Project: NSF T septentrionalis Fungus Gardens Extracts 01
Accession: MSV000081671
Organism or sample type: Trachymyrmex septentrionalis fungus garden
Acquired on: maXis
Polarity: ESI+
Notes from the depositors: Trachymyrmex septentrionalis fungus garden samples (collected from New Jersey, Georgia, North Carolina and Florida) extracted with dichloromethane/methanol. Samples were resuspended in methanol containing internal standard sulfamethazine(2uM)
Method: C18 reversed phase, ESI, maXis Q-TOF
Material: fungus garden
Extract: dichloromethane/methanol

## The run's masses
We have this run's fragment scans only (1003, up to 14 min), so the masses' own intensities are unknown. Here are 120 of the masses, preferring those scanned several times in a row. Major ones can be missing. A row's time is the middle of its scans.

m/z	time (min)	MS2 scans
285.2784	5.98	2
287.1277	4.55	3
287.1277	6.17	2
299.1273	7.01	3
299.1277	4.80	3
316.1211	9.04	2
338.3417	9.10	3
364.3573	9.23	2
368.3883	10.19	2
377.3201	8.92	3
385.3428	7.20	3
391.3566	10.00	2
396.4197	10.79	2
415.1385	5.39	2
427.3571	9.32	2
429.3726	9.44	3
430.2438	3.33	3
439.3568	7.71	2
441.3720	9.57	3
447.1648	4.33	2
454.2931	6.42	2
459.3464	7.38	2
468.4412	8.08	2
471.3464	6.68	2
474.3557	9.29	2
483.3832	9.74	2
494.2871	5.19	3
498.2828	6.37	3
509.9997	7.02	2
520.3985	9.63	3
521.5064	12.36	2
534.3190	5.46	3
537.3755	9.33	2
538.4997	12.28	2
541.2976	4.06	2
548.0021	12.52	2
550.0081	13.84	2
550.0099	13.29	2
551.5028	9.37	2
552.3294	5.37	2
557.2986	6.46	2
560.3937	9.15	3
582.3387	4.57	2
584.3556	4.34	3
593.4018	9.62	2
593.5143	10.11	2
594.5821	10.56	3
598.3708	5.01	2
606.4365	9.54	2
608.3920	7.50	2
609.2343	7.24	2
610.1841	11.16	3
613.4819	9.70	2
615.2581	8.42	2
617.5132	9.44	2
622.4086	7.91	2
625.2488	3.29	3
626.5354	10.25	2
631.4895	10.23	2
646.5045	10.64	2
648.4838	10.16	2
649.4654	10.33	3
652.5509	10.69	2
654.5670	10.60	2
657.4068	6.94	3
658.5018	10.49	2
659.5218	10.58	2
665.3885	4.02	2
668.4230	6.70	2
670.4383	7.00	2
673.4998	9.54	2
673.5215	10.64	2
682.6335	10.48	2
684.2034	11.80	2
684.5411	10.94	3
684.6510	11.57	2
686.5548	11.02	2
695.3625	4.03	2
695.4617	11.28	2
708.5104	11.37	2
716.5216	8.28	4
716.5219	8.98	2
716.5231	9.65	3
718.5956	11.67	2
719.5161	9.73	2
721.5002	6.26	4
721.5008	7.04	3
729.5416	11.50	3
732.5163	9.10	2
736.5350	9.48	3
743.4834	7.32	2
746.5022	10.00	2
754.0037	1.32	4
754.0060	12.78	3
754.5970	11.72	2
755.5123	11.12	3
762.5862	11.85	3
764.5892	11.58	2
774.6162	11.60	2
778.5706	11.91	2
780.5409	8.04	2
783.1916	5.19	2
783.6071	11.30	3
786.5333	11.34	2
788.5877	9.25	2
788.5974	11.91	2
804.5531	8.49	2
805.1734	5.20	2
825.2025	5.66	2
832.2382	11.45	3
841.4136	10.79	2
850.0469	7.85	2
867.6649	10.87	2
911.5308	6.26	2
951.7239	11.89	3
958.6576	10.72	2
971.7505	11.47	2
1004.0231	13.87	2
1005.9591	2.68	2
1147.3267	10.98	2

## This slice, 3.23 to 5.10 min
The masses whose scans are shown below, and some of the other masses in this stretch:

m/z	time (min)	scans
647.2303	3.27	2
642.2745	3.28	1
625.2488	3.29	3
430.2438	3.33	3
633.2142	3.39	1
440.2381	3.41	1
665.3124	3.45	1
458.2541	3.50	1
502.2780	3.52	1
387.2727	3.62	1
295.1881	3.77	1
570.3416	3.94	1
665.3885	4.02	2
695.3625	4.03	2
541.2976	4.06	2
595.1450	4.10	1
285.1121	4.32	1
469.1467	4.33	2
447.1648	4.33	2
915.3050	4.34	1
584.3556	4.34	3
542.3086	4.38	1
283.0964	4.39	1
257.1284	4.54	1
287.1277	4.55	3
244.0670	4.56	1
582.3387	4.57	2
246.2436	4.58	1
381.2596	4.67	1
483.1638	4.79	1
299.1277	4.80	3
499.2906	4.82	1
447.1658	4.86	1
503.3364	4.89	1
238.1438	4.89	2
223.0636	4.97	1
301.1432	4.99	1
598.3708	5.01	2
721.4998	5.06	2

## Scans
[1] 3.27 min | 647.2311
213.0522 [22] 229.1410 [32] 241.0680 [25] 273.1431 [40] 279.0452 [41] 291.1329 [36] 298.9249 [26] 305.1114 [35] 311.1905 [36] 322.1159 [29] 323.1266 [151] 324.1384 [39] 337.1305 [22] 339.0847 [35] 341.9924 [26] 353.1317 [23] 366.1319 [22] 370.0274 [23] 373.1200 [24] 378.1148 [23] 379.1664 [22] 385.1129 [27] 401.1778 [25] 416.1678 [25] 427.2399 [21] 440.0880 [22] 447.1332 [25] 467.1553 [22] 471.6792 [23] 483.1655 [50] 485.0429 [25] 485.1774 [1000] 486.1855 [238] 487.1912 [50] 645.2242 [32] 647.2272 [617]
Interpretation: Ion C30H40NaO14+, likely [M+Na]+ of C30H40O14; structure open.
Peak assignments:
- 485.1774 C24H30NaO9+ (loss of C6H10O5)
- 486.1855 C24H31NaO9+•

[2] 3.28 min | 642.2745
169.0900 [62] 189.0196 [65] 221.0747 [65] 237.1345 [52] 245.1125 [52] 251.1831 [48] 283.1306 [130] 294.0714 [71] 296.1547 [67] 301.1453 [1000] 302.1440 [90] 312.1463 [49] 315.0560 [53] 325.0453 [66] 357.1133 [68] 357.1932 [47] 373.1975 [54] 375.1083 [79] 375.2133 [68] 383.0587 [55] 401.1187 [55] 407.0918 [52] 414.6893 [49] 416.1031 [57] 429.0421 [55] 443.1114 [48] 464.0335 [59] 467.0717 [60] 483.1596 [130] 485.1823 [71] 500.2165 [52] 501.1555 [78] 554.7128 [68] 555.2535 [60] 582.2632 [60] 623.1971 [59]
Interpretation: Appears at about the same time as scan 1, and together they fit one molecule, C30H40O14, as [M+Na]+ there and [M+NH4]+ here. The ion is then C30H44NO14+.
Peak assignments:
- 301.1453 C21H19NO+•
- 302.1440 C10H24NO9+
- 315.0560 C9H15O12+
- 375.1083 C19H19O8+
- 383.0587 C16H15O11+
- 416.1031 C13H22NO14+
- 483.1596 C18H29NO14+•

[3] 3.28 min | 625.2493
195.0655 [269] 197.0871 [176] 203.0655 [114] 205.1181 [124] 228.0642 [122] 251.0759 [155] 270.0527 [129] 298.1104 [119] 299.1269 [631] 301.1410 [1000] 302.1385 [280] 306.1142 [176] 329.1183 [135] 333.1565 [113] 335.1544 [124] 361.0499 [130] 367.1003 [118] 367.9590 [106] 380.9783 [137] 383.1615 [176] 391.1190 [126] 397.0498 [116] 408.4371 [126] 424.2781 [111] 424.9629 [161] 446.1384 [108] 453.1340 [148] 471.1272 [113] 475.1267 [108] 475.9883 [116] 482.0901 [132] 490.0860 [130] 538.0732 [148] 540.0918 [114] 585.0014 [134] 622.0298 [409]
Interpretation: Comes out with scan 1, and together they fit one molecule, C30H40O14, as [M+Na]+ there and [M+H]+ here. The ion is then C30H41O14+.

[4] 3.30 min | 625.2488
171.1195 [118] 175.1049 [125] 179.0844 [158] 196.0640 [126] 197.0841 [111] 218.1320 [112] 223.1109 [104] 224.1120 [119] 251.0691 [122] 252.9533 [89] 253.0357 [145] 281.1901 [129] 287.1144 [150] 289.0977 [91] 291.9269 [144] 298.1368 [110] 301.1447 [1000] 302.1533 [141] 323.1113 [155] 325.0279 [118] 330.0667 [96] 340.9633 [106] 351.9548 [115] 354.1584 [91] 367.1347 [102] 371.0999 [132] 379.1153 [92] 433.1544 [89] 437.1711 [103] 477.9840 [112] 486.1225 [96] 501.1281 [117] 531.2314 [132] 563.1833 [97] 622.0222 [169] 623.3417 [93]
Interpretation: Elutes with scan 1, and the two masses fit one molecule, C30H40O14, as [M+Na]+ there and [M+H]+ here. That would make the ion C30H41O14+.

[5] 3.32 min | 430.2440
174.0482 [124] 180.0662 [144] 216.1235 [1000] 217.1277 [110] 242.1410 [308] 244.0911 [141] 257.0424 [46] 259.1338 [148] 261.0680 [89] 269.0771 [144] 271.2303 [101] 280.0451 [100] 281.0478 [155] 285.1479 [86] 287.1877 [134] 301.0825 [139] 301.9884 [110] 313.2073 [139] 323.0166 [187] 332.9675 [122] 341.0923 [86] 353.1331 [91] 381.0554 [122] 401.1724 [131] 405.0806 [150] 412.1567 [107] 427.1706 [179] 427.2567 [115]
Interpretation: Ion formula probably C21H36NO8+. A better scan would help confirm this.

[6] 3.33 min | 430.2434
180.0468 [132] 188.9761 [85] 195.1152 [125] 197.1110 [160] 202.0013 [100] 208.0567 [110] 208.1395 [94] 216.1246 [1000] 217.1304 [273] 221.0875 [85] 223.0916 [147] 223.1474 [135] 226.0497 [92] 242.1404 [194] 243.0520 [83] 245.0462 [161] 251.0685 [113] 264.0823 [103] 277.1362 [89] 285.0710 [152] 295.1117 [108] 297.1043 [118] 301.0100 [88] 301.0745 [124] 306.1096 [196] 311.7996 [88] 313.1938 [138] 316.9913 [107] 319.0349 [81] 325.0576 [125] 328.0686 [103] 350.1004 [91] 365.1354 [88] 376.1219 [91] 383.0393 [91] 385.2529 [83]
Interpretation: Ion formula probably C21H36NO8+. A better scan would help confirm this.

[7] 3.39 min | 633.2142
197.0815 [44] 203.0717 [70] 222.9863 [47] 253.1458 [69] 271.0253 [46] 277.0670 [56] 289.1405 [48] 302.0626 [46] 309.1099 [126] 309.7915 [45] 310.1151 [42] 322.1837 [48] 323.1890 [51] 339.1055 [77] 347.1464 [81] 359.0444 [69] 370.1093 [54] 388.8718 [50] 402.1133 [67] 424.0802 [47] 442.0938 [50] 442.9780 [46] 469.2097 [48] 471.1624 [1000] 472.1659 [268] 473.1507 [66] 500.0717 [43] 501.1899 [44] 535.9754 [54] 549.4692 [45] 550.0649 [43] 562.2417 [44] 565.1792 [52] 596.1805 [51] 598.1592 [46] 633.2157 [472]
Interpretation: Ion formula probably C29H38NaO14+.
Peak assignments:
- 197.0815 C10H13O4+
- 277.0670 C12H14NaO6+
- 289.1405 C15H22NaO4+
- 309.1099 C17H18NaO4+
- 347.1464 C17H24NaO6+
- 471.1624 C23H28NaO9+ (loss of C6H10O5)
- 633.2157 C29H38NaO14+ precursor

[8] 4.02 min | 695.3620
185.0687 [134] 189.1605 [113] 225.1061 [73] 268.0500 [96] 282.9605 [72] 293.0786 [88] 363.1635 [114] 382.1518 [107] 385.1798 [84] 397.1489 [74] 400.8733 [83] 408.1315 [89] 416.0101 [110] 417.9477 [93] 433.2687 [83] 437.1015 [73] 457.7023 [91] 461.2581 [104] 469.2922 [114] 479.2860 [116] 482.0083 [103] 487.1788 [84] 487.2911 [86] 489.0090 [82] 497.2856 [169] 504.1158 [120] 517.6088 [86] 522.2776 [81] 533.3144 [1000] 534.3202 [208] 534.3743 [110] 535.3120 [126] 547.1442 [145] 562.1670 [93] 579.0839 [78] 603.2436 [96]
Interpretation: Ion formula probably C36H55O13+.

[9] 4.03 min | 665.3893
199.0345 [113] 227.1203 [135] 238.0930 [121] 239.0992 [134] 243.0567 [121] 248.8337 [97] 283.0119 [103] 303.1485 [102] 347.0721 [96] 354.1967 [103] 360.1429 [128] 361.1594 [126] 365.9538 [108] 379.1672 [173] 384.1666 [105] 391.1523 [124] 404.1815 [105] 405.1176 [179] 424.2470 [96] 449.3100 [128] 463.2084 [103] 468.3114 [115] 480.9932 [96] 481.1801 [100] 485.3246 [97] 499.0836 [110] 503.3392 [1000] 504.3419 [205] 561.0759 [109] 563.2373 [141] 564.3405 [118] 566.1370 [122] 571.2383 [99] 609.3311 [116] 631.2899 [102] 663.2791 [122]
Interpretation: Ion formula probably C36H57O11+. A better scan would help confirm this. Much of the strong signal is not assigned to this ion.

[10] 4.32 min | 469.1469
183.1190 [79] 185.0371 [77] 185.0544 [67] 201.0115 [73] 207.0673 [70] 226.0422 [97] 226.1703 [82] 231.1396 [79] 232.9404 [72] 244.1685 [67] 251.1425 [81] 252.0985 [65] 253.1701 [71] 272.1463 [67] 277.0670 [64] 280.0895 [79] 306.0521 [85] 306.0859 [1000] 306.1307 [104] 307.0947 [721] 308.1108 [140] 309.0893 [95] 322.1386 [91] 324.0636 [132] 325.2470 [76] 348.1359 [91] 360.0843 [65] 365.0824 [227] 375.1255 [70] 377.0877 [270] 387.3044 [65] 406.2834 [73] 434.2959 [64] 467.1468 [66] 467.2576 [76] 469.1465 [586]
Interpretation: Ion C23H26NaO9+, likely [M+Na]+ of C23H26O9; structure open. Another ion of the same compound would help confirm this.
Peak assignments:
- 251.1425 C18H19O+
- 277.0670 C12H14NaO6+ (loss of C11H12O3)
- 306.0859 C17H15NaO4+•
- 307.0947 C17H16NaO4+ (loss of C6H10O5)
- 365.0824 C15H18NaO9+ (loss of C8H8)
- 377.0877 C18H17O9+ (loss of C5H9Na)
- 469.1465 C23H26NaO9+ precursor

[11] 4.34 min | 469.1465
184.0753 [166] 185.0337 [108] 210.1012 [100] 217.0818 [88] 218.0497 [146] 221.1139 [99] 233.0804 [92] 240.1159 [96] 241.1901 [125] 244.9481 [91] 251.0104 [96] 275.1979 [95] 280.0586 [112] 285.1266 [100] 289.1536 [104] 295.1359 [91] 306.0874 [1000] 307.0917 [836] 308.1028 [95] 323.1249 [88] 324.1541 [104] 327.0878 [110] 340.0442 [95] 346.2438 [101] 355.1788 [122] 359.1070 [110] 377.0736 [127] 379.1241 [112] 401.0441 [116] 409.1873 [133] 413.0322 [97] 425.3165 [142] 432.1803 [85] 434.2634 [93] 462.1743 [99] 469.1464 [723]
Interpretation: Ion formula C23H26NaO9+; adduct and structure open. Another ion of the same compound would help confirm this.

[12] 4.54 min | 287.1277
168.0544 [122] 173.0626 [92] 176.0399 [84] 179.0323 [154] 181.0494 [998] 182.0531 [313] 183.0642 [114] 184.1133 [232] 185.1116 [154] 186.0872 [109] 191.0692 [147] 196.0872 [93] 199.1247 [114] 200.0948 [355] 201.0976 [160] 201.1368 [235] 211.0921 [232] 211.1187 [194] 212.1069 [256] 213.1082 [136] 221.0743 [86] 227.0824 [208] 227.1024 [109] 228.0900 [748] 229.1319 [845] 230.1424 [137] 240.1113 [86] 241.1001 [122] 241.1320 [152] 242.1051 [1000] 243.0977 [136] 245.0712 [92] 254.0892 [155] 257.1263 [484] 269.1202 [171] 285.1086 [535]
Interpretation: Ion formula probably C17H19O4+. A better scan would help confirm this. Much of the strong signal is not assigned to this ion.

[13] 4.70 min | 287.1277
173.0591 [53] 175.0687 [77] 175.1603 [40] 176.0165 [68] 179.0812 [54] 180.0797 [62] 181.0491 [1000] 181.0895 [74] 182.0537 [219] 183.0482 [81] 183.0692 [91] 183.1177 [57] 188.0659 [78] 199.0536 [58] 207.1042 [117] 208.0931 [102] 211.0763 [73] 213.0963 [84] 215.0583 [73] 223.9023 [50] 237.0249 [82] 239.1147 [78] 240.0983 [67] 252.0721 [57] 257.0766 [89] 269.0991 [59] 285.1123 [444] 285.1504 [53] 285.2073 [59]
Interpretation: Ion formula probably C17H19O4+.
Chance of each structure for C17H18O4 [M+H]+:
- COc1cc(O)c(C(=O)C=CC2C=CC=CC2)c(O)c1C 0.08
- COc1cc(O)c(C(=O)C=CC2C=CC=CC2)c(OC)c1 0.05
- none of these 0.87
Peak assignments:
- 173.0591 C11H9O2+ (loss of C6H10O2)
- 181.0491 C9H9O4+ (loss of C8H10)

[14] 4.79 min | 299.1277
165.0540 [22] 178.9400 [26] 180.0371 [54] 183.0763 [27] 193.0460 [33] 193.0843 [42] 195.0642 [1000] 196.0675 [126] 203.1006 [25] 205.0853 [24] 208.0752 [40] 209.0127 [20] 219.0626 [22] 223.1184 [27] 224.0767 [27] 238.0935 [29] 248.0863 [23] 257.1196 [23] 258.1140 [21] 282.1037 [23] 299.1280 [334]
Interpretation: Ion C18H19O4+, likely [M+H]+ of C18H18O4; structure open. Likely class: Linear 1,3-diarylpropanoids.
Chance of each structure for C18H18O4 [M+H]+:
- 3-phenyl-1-(2,4,6-trimethoxyphenyl)prop-2-en-1-one, COc1cc(OC)c(C(=O)C=Cc2ccccc2)c(OC)c1 0.15
- none of these 0.85
Peak assignments:
- 195.0642 C10H11O4+ (loss of C8H8)
- 299.1280 C18H19O4+ precursor

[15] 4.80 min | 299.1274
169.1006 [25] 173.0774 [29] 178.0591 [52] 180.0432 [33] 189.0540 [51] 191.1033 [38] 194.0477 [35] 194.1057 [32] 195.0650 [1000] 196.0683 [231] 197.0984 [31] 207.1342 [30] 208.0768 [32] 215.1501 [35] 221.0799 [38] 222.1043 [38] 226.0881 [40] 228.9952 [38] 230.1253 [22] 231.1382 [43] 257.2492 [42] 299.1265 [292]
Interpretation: Ion C18H19O4+, likely [M+H]+ of C18H18O4; structure open.
Chance of each structure for C18H18O4 [M+H]+:
- 3-phenyl-1-(2,4,6-trimethoxyphenyl)prop-2-en-1-one, COc1cc(OC)c(C(=O)C=Cc2ccccc2)c(OC)c1 0.17
- none of these 0.83
Peak assignments:
- 189.0540 C11H9O3+ (loss of C7H10O)
- 195.0650 C10H11O4+ (loss of C8H8)
- 299.1265 C18H19O4+ precursor

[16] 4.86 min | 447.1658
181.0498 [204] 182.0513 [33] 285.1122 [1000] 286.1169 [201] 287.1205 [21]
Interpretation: Ion C23H27O9+, likely [M+H]+ of C23H26O9; structure open. Likely class: Flavonoids.
Peak assignments:
- 181.0498 C9H9O4+
- 285.1122 C17H17O4+ (loss of C6H10O5)

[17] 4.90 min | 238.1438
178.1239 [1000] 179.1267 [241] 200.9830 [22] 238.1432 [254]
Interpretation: Ion formula C13H20NO3+; adduct and structure open. A better scan would help confirm this.

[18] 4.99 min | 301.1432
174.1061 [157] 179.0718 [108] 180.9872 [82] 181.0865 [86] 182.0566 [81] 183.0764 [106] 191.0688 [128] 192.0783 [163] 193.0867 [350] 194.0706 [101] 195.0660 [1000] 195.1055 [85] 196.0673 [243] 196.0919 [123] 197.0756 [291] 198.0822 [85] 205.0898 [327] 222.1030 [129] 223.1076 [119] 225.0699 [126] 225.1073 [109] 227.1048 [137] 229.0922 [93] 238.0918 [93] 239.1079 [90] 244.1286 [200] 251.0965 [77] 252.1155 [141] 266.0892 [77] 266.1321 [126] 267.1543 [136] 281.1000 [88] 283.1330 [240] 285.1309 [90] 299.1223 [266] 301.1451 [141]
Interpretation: Ion formula probably C18H21O4+.

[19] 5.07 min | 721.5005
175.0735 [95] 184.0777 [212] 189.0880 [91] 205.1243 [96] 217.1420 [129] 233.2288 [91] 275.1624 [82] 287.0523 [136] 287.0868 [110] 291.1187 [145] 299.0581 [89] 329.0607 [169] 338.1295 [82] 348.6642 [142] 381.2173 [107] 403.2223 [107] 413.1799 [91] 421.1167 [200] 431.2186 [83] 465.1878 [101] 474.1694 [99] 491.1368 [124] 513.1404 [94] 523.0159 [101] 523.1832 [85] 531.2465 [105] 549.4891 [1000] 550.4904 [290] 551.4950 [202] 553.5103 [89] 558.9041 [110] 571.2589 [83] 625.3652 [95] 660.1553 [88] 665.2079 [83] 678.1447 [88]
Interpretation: Ion formula probably C38H74O10P+.

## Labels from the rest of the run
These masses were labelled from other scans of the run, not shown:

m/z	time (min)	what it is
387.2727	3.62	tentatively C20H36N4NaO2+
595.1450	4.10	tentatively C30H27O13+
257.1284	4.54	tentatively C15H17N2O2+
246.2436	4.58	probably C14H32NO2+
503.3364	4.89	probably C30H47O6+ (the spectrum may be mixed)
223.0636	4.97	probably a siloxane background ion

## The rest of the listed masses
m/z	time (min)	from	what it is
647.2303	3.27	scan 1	probably C30H40O14 [M+Na]+
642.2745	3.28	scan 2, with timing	probably [M+NH4]+ of the molecule that gives 647.2303 (C30H40O14)
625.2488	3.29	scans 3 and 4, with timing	probably [M+H]+ of the molecule that gives 647.2303 (C30H40O14)
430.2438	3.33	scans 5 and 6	tentatively C21H36NO8+
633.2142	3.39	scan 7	tentatively C29H38NaO14+
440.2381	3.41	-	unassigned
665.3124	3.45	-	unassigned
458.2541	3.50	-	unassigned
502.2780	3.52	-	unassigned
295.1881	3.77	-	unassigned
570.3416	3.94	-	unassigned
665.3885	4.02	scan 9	tentatively C36H57O11+ (the spectrum may be mixed)
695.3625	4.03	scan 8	tentatively C36H55O13+
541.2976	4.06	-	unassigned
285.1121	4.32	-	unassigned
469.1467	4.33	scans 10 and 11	probably C23H26O9 [M+Na]+
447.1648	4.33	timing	probably [M+H]+ of the molecule that gives 469.1467 (C23H26O9)
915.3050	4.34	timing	probably [2M+Na]+ of the molecule that gives 469.1467 (C23H26O9)
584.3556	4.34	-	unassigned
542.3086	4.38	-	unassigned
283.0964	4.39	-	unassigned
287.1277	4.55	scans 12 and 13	tentatively C17H19O4+ (the spectrum may be mixed)
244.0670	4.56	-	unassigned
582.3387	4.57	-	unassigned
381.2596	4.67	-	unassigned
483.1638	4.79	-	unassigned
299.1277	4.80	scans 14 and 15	probably C18H18O4 [M+H]+
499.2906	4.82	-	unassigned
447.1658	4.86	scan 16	probably C23H26O9 [M+H]+
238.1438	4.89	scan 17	probably C13H20NO3+
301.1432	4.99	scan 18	tentatively C18H21O4+
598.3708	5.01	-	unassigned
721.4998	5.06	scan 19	tentatively C38H74O10P+

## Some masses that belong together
- At 3.27 min, 3 masses probably come from one molecule, C30H40O14: 647.2303 [M+Na]+, 625.2488 [M+H]+ and 642.2745 [M+NH4]+.
- At 4.33 min, 3 masses probably come from one molecule, C23H26O9: 469.1467 [M+Na]+, 447.1648 [M+H]+ and 915.3050 [2M+Na]+.